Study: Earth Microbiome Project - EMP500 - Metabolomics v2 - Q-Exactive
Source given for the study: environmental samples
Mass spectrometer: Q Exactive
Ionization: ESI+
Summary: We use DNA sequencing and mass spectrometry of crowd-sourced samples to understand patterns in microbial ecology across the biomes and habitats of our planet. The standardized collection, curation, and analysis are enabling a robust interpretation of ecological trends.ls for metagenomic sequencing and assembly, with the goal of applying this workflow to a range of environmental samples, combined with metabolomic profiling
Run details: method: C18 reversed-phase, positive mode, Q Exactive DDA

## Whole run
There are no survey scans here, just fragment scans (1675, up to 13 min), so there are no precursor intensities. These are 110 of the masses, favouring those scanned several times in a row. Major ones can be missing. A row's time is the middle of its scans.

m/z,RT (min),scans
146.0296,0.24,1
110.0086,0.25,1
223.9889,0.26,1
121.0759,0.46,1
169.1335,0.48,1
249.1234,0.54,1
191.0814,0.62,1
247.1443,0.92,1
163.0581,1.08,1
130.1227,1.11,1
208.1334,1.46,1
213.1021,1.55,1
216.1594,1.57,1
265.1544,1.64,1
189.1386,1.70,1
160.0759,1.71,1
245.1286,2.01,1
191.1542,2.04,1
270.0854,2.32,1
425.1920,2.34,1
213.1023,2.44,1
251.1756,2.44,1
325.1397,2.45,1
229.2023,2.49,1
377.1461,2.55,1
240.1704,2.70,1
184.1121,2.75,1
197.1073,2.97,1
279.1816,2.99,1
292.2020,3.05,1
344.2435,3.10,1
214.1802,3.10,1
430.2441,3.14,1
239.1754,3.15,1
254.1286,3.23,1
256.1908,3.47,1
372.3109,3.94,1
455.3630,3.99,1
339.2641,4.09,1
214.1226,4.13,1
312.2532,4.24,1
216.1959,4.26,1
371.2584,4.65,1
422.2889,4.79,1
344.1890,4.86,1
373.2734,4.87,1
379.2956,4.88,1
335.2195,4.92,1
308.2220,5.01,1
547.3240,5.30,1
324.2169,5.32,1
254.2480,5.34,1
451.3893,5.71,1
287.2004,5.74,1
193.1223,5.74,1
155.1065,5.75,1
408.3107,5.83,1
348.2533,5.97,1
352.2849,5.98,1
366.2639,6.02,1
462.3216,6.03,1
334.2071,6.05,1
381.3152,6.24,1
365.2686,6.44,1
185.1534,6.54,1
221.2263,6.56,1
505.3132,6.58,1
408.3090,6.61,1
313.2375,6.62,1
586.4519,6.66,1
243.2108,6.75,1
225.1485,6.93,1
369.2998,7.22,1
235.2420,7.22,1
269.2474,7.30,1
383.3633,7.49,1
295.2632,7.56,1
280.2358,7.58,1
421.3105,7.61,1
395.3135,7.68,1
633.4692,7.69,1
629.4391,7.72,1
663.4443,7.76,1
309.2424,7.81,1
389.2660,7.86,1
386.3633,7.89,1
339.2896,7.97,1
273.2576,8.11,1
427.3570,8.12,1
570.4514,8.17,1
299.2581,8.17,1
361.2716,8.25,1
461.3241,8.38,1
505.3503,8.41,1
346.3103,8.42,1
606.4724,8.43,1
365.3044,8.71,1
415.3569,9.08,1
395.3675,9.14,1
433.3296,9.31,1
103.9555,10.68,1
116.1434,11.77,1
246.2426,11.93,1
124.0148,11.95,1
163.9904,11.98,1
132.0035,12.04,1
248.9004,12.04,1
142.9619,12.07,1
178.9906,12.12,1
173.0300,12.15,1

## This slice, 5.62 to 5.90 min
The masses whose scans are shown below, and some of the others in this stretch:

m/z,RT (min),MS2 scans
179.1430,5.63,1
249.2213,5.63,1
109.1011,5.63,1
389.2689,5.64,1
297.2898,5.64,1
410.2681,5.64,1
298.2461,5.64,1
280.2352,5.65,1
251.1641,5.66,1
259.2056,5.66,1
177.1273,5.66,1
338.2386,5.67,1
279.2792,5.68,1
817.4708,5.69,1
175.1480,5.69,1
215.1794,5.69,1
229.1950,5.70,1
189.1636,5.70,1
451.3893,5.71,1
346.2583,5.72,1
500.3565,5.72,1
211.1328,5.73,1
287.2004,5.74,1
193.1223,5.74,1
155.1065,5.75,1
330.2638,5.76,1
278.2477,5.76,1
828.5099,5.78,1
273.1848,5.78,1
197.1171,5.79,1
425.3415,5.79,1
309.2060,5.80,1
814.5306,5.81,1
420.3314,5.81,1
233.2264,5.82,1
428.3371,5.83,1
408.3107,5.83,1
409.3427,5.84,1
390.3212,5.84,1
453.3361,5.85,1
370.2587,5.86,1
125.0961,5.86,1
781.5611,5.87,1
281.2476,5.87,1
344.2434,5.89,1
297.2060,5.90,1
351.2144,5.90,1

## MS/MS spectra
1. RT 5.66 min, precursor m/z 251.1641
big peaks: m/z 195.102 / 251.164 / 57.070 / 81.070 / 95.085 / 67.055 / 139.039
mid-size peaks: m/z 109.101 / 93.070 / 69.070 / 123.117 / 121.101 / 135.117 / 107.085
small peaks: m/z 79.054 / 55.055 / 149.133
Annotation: Ion C15H23O3+, likely [M+H]+ of C15H22O3; structure open. Confidence 0.99.
Structure candidates for C15H22O3 [M+H]+, most likely first: 3,5-Di-Tert-Butyl-4-Hydroxybenzoic Acid, CC(C)(C)c1cc(C(=O)O)cc(C(C)(C)C)c1O: 0.15; other: 0.85
Fragment ions: m/z 55.055 C4H7+; m/z 57.070 C4H9+; m/z 67.055 C5H7+; m/z 69.070 C5H9+; m/z 79.054 C6H7+; m/z 81.070 C6H9+; m/z 93.070 C7H9+; m/z 95.085 C7H11+; m/z 107.085 C8H11+; m/z 109.101 C8H13+; m/z 123.117 C9H15+; m/z 135.117 C10H15+; m/z 139.039 C7H7O3+; m/z 149.133 C11H17+; m/z 195.102 C11H15O3+ (C4H8 lost); m/z 251.164 C15H23O3+ (precursor)

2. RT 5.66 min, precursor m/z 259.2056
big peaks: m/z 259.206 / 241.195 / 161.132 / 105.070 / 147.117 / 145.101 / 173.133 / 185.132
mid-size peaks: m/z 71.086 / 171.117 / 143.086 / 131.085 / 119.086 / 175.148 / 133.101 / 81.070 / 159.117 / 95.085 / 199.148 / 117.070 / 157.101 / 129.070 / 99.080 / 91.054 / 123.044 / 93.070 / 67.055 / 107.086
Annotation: The ion is C18H27O+. Confidence 1.00. Likely class: Fatty Acyls.
Fragment ions: m/z 67.055 C5H7+; m/z 71.086 C5H11+; m/z 81.070 C6H9+; m/z 91.054 C7H7+; m/z 93.070 C7H9+; m/z 95.085 C7H11+; m/z 99.080 C6H11O+; m/z 105.070 C8H9+; m/z 107.086 C8H11+; m/z 117.070 C9H9+; m/z 119.086 C9H11+; m/z 129.070 C10H9+; m/z 131.085 C10H11+; m/z 133.101 C10H13+; m/z 143.086 C11H11+; m/z 145.101 C11H13+; m/z 147.117 C11H15+; m/z 157.101 C12H13+; m/z 159.117 C12H15+; m/z 161.132 C12H17+ (C6H10O lost); m/z 171.117 C13H15+ (C5H12O lost); m/z 173.133 C13H17+ (C5H10O lost); m/z 175.148 C13H19+ (C5H8O lost); m/z 185.132 C14H17+ (C4H10O lost); m/z 199.148 C15H19+ (C3H8O lost); m/z 241.195 C18H25+ (H2O lost); m/z 259.206 C18H27O+ (precursor)

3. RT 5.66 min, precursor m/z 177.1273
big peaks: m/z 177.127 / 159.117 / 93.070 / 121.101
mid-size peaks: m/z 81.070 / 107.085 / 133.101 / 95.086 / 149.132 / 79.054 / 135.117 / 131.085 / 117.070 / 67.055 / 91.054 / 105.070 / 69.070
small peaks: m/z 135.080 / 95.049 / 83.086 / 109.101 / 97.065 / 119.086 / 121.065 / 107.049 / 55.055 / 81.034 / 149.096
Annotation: The ion is C12H17O+. Confidence 1.00.
Fragment ions: m/z 55.055 C4H7+; m/z 67.055 C5H7+; m/z 69.070 C5H9+; m/z 79.054 C6H7+ (C6H10O lost); m/z 81.034 C5H5O+ (C7H12 lost); m/z 81.070 C6H9+ (C6H8O lost); m/z 83.086 C6H11+ (C6H6O lost); m/z 91.054 C7H7+ (C5H10O lost); m/z 93.070 C7H9+ (C5H8O lost); m/z 95.049 C6H7O+ (C6H10 lost); m/z 95.086 C7H11+ (C5H6O lost); m/z 97.065 C6H9O+ (C6H8 lost); m/z 105.070 C8H9+ (C4H8O lost); m/z 107.049 C7H7O+ (C5H10 lost); m/z 107.085 C8H11+ (C4H6O lost); m/z 109.101 C8H13+ (C4H4O lost); m/z 117.070 C9H9+ (C3H8O lost); m/z 119.086 C9H11+ (C3H6O lost); m/z 121.065 C8H9O+ (C4H8 lost); m/z 131.085 C10H11+ (C2H6O lost); m/z 133.101 C10H13+ (C2H4O lost); m/z 135.080 C9H11O+ (C3H6 lost); m/z 135.117 C10H15+ (C2H2O lost); m/z 149.096 C10H13O+ (C2H4 lost); m/z 149.132 C11H17+ (CO lost); m/z 159.117 C12H15+ (H2O lost); m/z 177.127 C12H17O+ (precursor)

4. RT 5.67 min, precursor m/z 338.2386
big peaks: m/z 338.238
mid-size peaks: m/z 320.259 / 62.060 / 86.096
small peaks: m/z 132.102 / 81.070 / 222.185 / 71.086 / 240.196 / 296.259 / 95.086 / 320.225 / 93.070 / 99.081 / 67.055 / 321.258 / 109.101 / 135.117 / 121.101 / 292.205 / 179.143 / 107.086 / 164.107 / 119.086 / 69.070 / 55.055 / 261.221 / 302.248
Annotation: Fragments with one fitting formula: 135.117 C10H15+, 132.102 C6H14NO2+, 119.086 C9H11+, 109.101 C8H13+, 107.086 C8H11+, 99.081 C6H11O+, 95.086 C7H11+, 93.070 C7H9+, 86.096 C5H12N+, 81.070 C6H9+, 71.086 C5H11+, 69.070 C5H9+, 67.055 C5H7+, 62.060 C2H8NO+, 55.055 C4H7+. Possible markers: 86.096 (leucine or isoleucine immonium).

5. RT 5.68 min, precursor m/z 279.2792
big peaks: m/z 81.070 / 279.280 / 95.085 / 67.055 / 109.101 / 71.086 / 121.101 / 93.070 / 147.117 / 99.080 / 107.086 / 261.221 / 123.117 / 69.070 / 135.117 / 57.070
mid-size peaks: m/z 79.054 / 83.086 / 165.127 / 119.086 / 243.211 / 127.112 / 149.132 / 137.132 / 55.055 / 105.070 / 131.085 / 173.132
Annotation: Ion formula probably C18H35N2+. Confidence 0.53.
Fragment ions: m/z 55.055 C4H7+; m/z 57.070 C4H9+; m/z 67.055 C5H7+; m/z 69.070 C5H9+; m/z 71.086 C5H11+; m/z 79.054 C6H7+; m/z 81.070 C6H9+; m/z 83.086 C6H11+; m/z 93.070 C7H9+; m/z 95.085 C7H11+; m/z 105.070 C8H9+; m/z 107.086 C8H11+; m/z 109.101 C8H13+; m/z 119.086 C9H11+; m/z 123.117 C9H15+; m/z 131.085 C10H11+; m/z 135.117 C10H15+; m/z 137.132 C10H17+; m/z 147.117 C11H15+; m/z 149.132 C11H17+; m/z 279.280 C18H35N2+ (precursor)

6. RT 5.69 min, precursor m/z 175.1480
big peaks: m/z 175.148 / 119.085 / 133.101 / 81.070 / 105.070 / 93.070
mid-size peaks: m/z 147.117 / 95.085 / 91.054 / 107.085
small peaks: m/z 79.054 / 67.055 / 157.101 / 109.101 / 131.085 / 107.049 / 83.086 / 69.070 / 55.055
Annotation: The ion is C13H19+. Confidence 1.00.
Fragment ions: m/z 55.055 C4H7+; m/z 67.055 C5H7+; m/z 69.070 C5H9+; m/z 79.054 C6H7+ (C7H12 lost); m/z 81.070 C6H9+ (C7H10 lost); m/z 83.086 C6H11+ (C7H8 lost); m/z 91.054 C7H7+ (C6H12 lost); m/z 93.070 C7H9+ (C6H10 lost); m/z 95.085 C7H11+ (C6H8 lost); m/z 105.070 C8H9+ (C5H10 lost); m/z 107.085 C8H11+ (C5H8 lost); m/z 109.101 C8H13+ (C5H6 lost); m/z 119.085 C9H11+ (C4H8 lost); m/z 131.085 C10H11+ (C3H8 lost); m/z 133.101 C10H13+ (C3H6 lost); m/z 147.117 C11H15+ (C2H4 lost); m/z 175.148 C13H19+ (precursor)

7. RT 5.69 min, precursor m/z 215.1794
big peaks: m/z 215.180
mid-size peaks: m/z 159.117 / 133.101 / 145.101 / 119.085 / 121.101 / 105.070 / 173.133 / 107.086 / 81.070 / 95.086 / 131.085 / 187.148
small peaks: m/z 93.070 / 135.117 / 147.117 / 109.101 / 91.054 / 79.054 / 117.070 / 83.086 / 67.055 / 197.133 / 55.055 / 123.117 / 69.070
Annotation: The ion is C16H23+. Confidence 1.00.
Fragment ions: m/z 55.055 C4H7+; m/z 67.055 C5H7+; m/z 69.070 C5H9+; m/z 79.054 C6H7+; m/z 81.070 C6H9+; m/z 83.086 C6H11+; m/z 91.054 C7H7+; m/z 93.070 C7H9+; m/z 95.086 C7H11+; m/z 105.070 C8H9+; m/z 107.086 C8H11+; m/z 109.101 C8H13+; m/z 117.070 C9H9+ (C7H14 lost); m/z 119.085 C9H11+ (C7H12 lost); m/z 123.117 C9H15+ (C7H8 lost); m/z 131.085 C10H11+ (C6H12 lost); m/z 133.101 C10H13+ (C6H10 lost); m/z 135.117 C10H15+ (C6H8 lost); m/z 145.101 C11H13+ (C5H10 lost); m/z 147.117 C11H15+ (C5H8 lost); m/z 159.117 C12H15+ (C4H8 lost); m/z 173.133 C13H17+ (C3H6 lost); m/z 187.148 C14H19+ (C2H4 lost); m/z 215.180 C16H23+ (precursor)

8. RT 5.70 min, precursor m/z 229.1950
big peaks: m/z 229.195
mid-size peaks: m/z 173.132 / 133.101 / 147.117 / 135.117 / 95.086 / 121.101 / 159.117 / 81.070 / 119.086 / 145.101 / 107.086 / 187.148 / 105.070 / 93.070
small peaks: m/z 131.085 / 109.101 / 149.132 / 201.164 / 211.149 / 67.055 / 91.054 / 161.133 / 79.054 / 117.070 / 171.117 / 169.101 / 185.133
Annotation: The ion is C17H25+. Confidence 0.99.
Fragment ions: m/z 67.055 C5H7+; m/z 79.054 C6H7+; m/z 81.070 C6H9+; m/z 91.054 C7H7+; m/z 93.070 C7H9+; m/z 95.086 C7H11+; m/z 105.070 C8H9+; m/z 107.086 C8H11+; m/z 109.101 C8H13+; m/z 117.070 C9H9+; m/z 119.086 C9H11+; m/z 131.085 C10H11+ (C7H14 lost); m/z 133.101 C10H13+ (C7H12 lost); m/z 135.117 C10H15+ (C7H10 lost); m/z 145.101 C11H13+ (C6H12 lost); m/z 147.117 C11H15+ (C6H10 lost); m/z 149.132 C11H17+ (C6H8 lost); m/z 159.117 C12H15+ (C5H10 lost); m/z 161.133 C12H17+ (C5H8 lost); m/z 171.117 C13H15+ (C4H10 lost); m/z 173.132 C13H17+ (C4H8 lost); m/z 185.133 C14H17+ (C3H8 lost); m/z 187.148 C14H19+ (C3H6 lost); m/z 201.164 C15H21+ (C2H4 lost); m/z 229.195 C17H25+ (precursor)

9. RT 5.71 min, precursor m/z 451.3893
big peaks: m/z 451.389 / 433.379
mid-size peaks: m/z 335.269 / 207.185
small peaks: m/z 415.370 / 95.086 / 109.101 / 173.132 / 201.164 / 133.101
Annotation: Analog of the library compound (CC(CCCNN)C1CCC2C3CC(O)C4CC(O)CCC4(C)C3CCC12C); mass difference +58.0419, +C3H6O. Ion C27H51N2O3+, neutral C27H50N2O3. The link is tentative.
Fragment ions: m/z 95.086 C7H11+; m/z 109.101 C8H13+; m/z 133.101 C10H13+; m/z 173.132 C13H17+; m/z 201.164 C15H21+; m/z 415.370 C27H47N2O+ (2 H2O lost); m/z 433.379 C27H49N2O2+ (H2O lost); m/z 451.389 C27H51N2O3+ (precursor)

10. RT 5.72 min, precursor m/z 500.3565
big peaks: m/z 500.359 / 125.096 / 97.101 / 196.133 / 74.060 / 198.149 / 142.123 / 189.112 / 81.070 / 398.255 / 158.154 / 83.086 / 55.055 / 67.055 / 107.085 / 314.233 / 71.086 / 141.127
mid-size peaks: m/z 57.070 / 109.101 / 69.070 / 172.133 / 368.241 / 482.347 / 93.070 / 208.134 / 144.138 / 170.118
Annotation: The ion is C27H50NO7+. Confidence 0.96.
Fragment ions: m/z 55.055 C4H7+; m/z 57.070 C4H9+; m/z 67.055 C5H7+; m/z 69.070 C5H9+; m/z 71.086 C5H11+; m/z 74.060 C3H8NO+; m/z 81.070 C6H9+; m/z 83.086 C6H11+; m/z 93.070 C7H9+; m/z 97.101 C7H13+; m/z 107.085 C8H11+; m/z 109.101 C8H13+; m/z 125.096 C8H13O+; m/z 141.127 C9H17O+; m/z 142.123 C8H16NO+; m/z 144.138 C8H18NO+; m/z 158.154 C9H20NO+; m/z 170.118 C9H16NO2+; m/z 172.133 C9H18NO2+; m/z 189.112 C9H17O4+; m/z 196.133 C11H18NO2+; m/z 198.149 C11H20NO2+; m/z 208.134 C12H18NO2+; m/z 314.233 C17H32NO4+; m/z 398.255 C21H36NO6+; m/z 482.347 C27H48NO6+ (H2O lost); m/z 500.359 C27H50NO7+ (precursor)

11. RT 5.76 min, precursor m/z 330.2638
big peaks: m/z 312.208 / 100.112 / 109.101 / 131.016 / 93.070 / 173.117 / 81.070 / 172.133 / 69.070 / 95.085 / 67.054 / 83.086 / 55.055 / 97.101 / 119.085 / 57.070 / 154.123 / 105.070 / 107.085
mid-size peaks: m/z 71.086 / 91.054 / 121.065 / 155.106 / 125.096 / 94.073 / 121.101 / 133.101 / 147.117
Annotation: Ion formula probably C18H36NO4+. Confidence 0.84.
Fragment ions: m/z 55.055 C4H7+; m/z 57.070 C4H9+; m/z 67.054 C5H7+; m/z 69.070 C5H9+; m/z 71.086 C5H11+; m/z 81.070 C6H9+; m/z 83.086 C6H11+; m/z 91.054 C7H7+; m/z 93.070 C7H9+; m/z 95.085 C7H11+; m/z 97.101 C7H13+; m/z 105.070 C8H9+; m/z 107.085 C8H11+; m/z 109.101 C8H13+; m/z 119.085 C9H11+; m/z 121.065 C8H9O+; m/z 125.096 C8H13O+; m/z 133.101 C10H13+; m/z 147.117 C11H15+; m/z 154.123 C9H16NO+; m/z 155.106 C9H15O2+; m/z 172.133 C9H18NO2+; m/z 173.117 C9H17O3+

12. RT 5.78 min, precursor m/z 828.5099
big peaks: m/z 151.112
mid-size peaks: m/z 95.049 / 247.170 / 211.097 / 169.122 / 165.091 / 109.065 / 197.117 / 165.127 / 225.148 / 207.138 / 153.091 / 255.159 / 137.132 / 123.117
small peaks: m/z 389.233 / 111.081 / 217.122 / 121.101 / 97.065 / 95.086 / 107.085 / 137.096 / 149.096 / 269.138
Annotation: Ion formula probably C43H74NO14+. Confidence 0.56.
Fragment ions: m/z 95.049 C6H7O+; m/z 95.086 C7H11+; m/z 97.065 C6H9O+; m/z 107.085 C8H11+; m/z 109.065 C7H9O+; m/z 111.081 C7H11O+; m/z 123.117 C9H15+; m/z 137.096 C9H13O+; m/z 137.132 C10H17+; m/z 149.096 C10H13O+; m/z 151.112 C10H15O+; m/z 153.091 C9H13O2+; m/z 165.091 C10H13O2+; m/z 165.127 C11H17O+; m/z 169.122 C10H17O2+; m/z 197.117 C11H17O3+; m/z 207.138 C13H19O2+; m/z 211.097 C11H15O4+; m/z 217.122 C14H17O2+; m/z 225.148 C13H21O3+; m/z 247.170 C16H23O2+; m/z 255.159 C14H23O4+; m/z 269.138 C14H21O5+; m/z 389.233 C23H33O5+

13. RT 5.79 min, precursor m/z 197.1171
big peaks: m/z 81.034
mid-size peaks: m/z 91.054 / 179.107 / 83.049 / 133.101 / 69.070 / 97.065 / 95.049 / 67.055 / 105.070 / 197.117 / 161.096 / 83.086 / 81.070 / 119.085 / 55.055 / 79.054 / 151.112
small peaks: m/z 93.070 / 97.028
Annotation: Level 3: related to the [M+H-H2O]+ ion of Dihydrojasmonic Acid, CCCCCC1C(=O)CCC1CC(=O)O, with +O -CH2 (+1.9793 Da). Ion formula C11H17O3+. The formula is firmer than the structure.
Fragment ions: m/z 55.055 C4H7+; m/z 67.055 C5H7+; m/z 69.070 C5H9+; m/z 79.054 C6H7+; m/z 81.034 C5H5O+; m/z 81.070 C6H9+; m/z 83.049 C5H7O+; m/z 83.086 C6H11+; m/z 91.054 C7H7+; m/z 93.070 C7H9+; m/z 95.049 C6H7O+; m/z 97.028 C5H5O2+; m/z 97.065 C6H9O+; m/z 105.070 C8H9+ (C3H8O3 lost); m/z 119.085 C9H11+ (C2H6O3 lost); m/z 133.101 C10H13+ (CH2O2 + H2O lost); m/z 151.112 C10H15O+ (CH2O2 lost); m/z 161.096 C11H13O+ (2 H2O lost); m/z 179.107 C11H15O2+ (H2O lost); m/z 197.117 C11H17O3+ (precursor)

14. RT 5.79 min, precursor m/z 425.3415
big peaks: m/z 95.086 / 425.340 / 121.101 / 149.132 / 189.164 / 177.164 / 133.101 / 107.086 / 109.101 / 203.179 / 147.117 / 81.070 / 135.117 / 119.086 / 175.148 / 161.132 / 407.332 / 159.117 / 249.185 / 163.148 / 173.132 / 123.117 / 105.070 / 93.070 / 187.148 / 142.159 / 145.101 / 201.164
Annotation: Neutral losses: H2O to 407.332. Fragments with one fitting formula: 173.132 C13H17+, 163.148 C12H19+, 161.132 C12H17+, 159.117 C12H15+, 149.132 C11H17+, 147.117 C11H15+, 145.101 C11H13+, 142.159 C9H20N+, 135.117 C10H15+, 133.101 C10H13+, 123.117 C9H15+, 119.086 C9H11+, 109.101 C8H13+, 107.086 C8H11+, 105.070 C8H9+, 95.086 C7H11+, 93.070 C7H9+, 81.070 C6H9+.

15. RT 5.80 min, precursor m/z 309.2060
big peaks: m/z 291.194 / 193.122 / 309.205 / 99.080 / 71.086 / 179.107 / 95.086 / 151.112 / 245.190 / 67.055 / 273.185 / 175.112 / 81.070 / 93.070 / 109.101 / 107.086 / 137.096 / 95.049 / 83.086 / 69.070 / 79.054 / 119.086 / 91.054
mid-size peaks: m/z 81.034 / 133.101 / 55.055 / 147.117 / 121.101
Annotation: The ion is C18H29O4+. Confidence 0.99.
Fragment ions: m/z 55.055 C4H7+; m/z 67.055 C5H7+; m/z 69.070 C5H9+; m/z 71.086 C5H11+; m/z 79.054 C6H7+; m/z 81.034 C5H5O+; m/z 81.070 C6H9+; m/z 83.086 C6H11+; m/z 91.054 C7H7+; m/z 93.070 C7H9+; m/z 95.049 C6H7O+; m/z 95.086 C7H11+; m/z 99.080 C6H11O+; m/z 107.086 C8H11+; m/z 109.101 C8H13+; m/z 119.086 C9H11+; m/z 133.101 C10H13+; m/z 137.096 C9H13O+; m/z 147.117 C11H15+; m/z 151.112 C10H15O+; m/z 175.112 C12H15O+; m/z 179.107 C11H15O2+; m/z 193.122 C12H17O2+; m/z 245.190 C17H25O+ (CH2O2 + H2O lost); m/z 273.185 C18H25O2+ (2 H2O lost); m/z 309.205 C18H29O4+ (precursor)

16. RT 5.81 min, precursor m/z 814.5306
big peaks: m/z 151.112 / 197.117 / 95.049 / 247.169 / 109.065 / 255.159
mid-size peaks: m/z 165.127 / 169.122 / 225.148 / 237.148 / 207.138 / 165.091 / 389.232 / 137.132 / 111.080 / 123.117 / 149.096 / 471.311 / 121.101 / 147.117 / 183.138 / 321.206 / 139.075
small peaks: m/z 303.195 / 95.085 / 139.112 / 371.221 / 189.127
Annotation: Fragments with one fitting formula: 169.122 C10H17O2+, 165.127 C11H17O+, 151.112 C10H15O+, 149.096 C10H13O+, 147.117 C11H15+, 139.075 C8H11O2+, 137.132 C10H17+, 123.117 C9H15+, 111.080 C7H11O+, 109.065 C7H9O+, 95.049 C6H7O+.

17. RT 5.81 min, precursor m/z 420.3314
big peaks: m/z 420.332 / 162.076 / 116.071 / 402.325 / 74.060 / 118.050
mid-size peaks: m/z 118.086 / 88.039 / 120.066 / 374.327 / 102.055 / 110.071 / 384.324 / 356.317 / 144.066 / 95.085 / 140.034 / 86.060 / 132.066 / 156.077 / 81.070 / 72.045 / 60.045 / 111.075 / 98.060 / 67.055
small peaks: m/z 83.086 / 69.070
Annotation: Ion C22H46NO6+, likely [M+H]+ of C22H45NO6; structure open. Confidence 0.94.
Structure candidates for C22H45NO6 [M+H]+, most likely first: CCCCCCCCCCCCCCC(O)C(O)C(CO)NC(C(=O)O)C(C)O (in silico): 0.18; other: 0.82
Fragment ions: m/z 60.045 C2H6NO+; m/z 67.055 C5H7+; m/z 69.070 C5H9+; m/z 72.045 C3H6NO+; m/z 74.060 C3H8NO+; m/z 81.070 C6H9+; m/z 83.086 C6H11+; m/z 86.060 C4H8NO+; m/z 88.039 C3H6NO2+; m/z 95.085 C7H11+; m/z 98.060 C5H8NO+; m/z 102.055 C4H8NO2+; m/z 116.071 C5H10NO2+; m/z 118.050 C4H8NO3+; m/z 118.086 C5H12NO2+; m/z 120.066 C4H10NO3+; m/z 132.066 C5H10NO3+; m/z 140.034 C6H6NO3+; m/z 144.066 C6H10NO3+; m/z 162.076 C6H12NO4+; m/z 356.317 C21H42NO3+ (CH2O2 + H2O lost); m/z 374.327 C21H44NO4+ (CH2O2 lost); m/z 420.332 C22H46NO6+ (precursor)

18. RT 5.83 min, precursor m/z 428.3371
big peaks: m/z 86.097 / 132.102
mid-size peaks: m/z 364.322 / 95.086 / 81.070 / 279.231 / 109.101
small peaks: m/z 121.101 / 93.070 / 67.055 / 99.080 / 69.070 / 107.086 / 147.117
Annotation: Ion C24H46NO5+, likely [M+H]+ of C24H45NO5; structure open. Confidence 0.88. Likely class: Carboxylic acids and derivatives.
Fragment ions: m/z 67.055 C5H7+; m/z 69.070 C5H9+; m/z 81.070 C6H9+; m/z 86.097 C5H12N+; m/z 93.070 C7H9+; m/z 95.086 C7H11+; m/z 99.080 C6H11O+; m/z 107.086 C8H11+; m/z 109.101 C8H13+; m/z 132.102 C6H14NO2+; m/z 147.117 C11H15+; m/z 279.231 C18H31O2+; m/z 364.322 C23H42NO2+ (CH2O2 + H2O lost)

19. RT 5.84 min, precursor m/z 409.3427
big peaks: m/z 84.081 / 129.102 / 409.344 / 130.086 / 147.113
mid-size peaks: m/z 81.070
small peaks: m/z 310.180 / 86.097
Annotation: Ion C24H45N2O3+, likely [M+H]+ of C24H44N2O3; structure open. Confidence 0.98. Likely class: Carboxylic acids and derivatives.
Fragment ions: m/z 81.070 C6H9+; m/z 84.081 C5H10N+; m/z 86.097 C5H12N+; m/z 129.102 C6H13N2O+; m/z 130.086 C6H12NO2+; m/z 147.113 C6H15N2O2+; m/z 409.344 C24H45N2O3+ (precursor)

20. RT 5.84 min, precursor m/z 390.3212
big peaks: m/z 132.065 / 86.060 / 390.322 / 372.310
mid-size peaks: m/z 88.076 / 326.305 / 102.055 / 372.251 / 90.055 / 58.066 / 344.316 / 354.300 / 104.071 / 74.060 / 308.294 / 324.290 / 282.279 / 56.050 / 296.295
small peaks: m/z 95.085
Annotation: Ion C21H44NO5+, likely [M+H]+ of C21H43NO5; structure open. Confidence 0.98.
Structure candidates for C21H43NO5 [M+H]+, most likely first: CCCCCCCCCCCCCCC(O)C(O)C(CO)NC(C)C(=O)O (in silico): 0.18; other: 0.82
Fragment ions: m/z 56.050 C3H6N+; m/z 58.066 C3H8N+; m/z 74.060 C3H8NO+; m/z 86.060 C4H8NO+; m/z 88.076 C4H10NO+; m/z 90.055 C3H8NO2+; m/z 95.085 C7H11+; m/z 102.055 C4H8NO2+; m/z 104.071 C4H10NO2+; m/z 132.065 C5H10NO3+; m/z 282.279 C18H36NO+; m/z 296.295 C19H38NO+ (C2H6O4 lost); m/z 308.294 C20H38NO+; m/z 324.290 C20H38NO2+; m/z 326.305 C20H40NO2+ (CH2O2 + H2O lost); m/z 344.316 C20H42NO3+ (CH2O2 lost); m/z 354.300 C21H40NO3+ (2 H2O lost); m/z 372.310 C21H42NO4+ (H2O lost); m/z 390.322 C21H44NO5+ (precursor)

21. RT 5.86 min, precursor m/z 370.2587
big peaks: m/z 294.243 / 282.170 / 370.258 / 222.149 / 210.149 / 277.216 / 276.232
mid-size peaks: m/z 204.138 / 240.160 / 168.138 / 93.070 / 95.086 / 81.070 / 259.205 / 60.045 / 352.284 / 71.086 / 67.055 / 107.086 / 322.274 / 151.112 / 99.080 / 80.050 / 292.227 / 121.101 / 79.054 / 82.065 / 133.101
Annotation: Ion formula probably C20H36NO5+. A better scan would help confirm this. Confidence 0.69.
Fragment ions: m/z 60.045 C2H6NO+; m/z 67.055 C5H7+; m/z 71.086 C5H11+; m/z 79.054 C6H7+; m/z 80.050 C5H6N+; m/z 81.070 C6H9+; m/z 82.065 C5H8N+; m/z 93.070 C7H9+; m/z 95.086 C7H11+; m/z 99.080 C6H11O+; m/z 107.086 C8H11+; m/z 133.101 C10H13+; m/z 151.112 C10H15O+; m/z 168.138 C10H18NO+; m/z 210.149 C12H20NO2+; m/z 222.149 C13H20NO2+; m/z 240.160 C13H22NO3+; m/z 259.205 C18H27O+; m/z 276.232 C18H30NO+ (C2H6O4 lost); m/z 277.216 C18H29O2+ (C2H7NO3 lost); m/z 282.170 C15H24NO4+ (C5H12O lost); m/z 292.227 C18H30NO2+ (C2H6O3 lost); m/z 294.243 C18H32NO2+ (C2H4O3 lost); m/z 370.258 C20H36NO5+ (precursor)

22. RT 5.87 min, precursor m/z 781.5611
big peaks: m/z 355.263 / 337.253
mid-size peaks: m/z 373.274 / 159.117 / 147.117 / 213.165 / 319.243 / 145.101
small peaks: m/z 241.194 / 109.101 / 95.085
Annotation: The ion is C48H77O8+. Confidence 1.00. Likely class: Steroids and steroid derivatives.
Fragment ions: m/z 95.085 C7H11+; m/z 109.101 C8H13+; m/z 145.101 C11H13+; m/z 147.117 C11H15+; m/z 159.117 C12H15+; m/z 241.194 C18H25+; m/z 319.243 C24H31+; m/z 337.253 C24H33O+; m/z 355.263 C24H35O2+; m/z 373.274 C24H37O3+

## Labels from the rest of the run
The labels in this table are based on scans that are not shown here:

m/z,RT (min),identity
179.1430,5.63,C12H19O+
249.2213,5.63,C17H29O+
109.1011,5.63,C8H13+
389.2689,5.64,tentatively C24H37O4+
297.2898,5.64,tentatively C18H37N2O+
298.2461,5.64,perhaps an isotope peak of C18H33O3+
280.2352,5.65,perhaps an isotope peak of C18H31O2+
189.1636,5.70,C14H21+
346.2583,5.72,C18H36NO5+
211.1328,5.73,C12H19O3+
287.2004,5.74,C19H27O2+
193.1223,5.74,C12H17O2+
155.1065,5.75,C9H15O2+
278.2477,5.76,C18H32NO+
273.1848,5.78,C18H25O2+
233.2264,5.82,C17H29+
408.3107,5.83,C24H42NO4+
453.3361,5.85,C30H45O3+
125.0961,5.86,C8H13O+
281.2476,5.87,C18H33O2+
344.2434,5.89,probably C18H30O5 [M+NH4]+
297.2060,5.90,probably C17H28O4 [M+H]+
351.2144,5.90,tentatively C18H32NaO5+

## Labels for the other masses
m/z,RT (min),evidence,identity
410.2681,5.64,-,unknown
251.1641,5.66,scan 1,probably C15H22O3 [M+H]+
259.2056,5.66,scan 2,C18H27O+
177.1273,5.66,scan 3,C12H17O+
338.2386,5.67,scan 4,unknown
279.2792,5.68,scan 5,tentatively C18H35N2+
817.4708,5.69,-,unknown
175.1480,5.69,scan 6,C13H19+
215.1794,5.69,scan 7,C16H23+
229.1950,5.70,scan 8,C17H25+
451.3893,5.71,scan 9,C27H51N2O3+
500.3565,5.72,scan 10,C27H50NO7+
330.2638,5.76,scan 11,tentatively C18H36NO4+
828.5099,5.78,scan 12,tentatively C43H74NO14+
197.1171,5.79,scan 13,C11H17O3+
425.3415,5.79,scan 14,unknown
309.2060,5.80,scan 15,C18H29O4+
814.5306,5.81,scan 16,unknown
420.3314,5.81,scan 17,probably C22H45NO6 [M+H]+
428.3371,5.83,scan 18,probably C24H45NO5 [M+H]+
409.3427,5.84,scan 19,probably C24H44N2O3 [M+H]+
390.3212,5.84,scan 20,probably C21H43NO5 [M+H]+
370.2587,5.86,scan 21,tentatively C20H36NO5+
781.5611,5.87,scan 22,C48H77O8+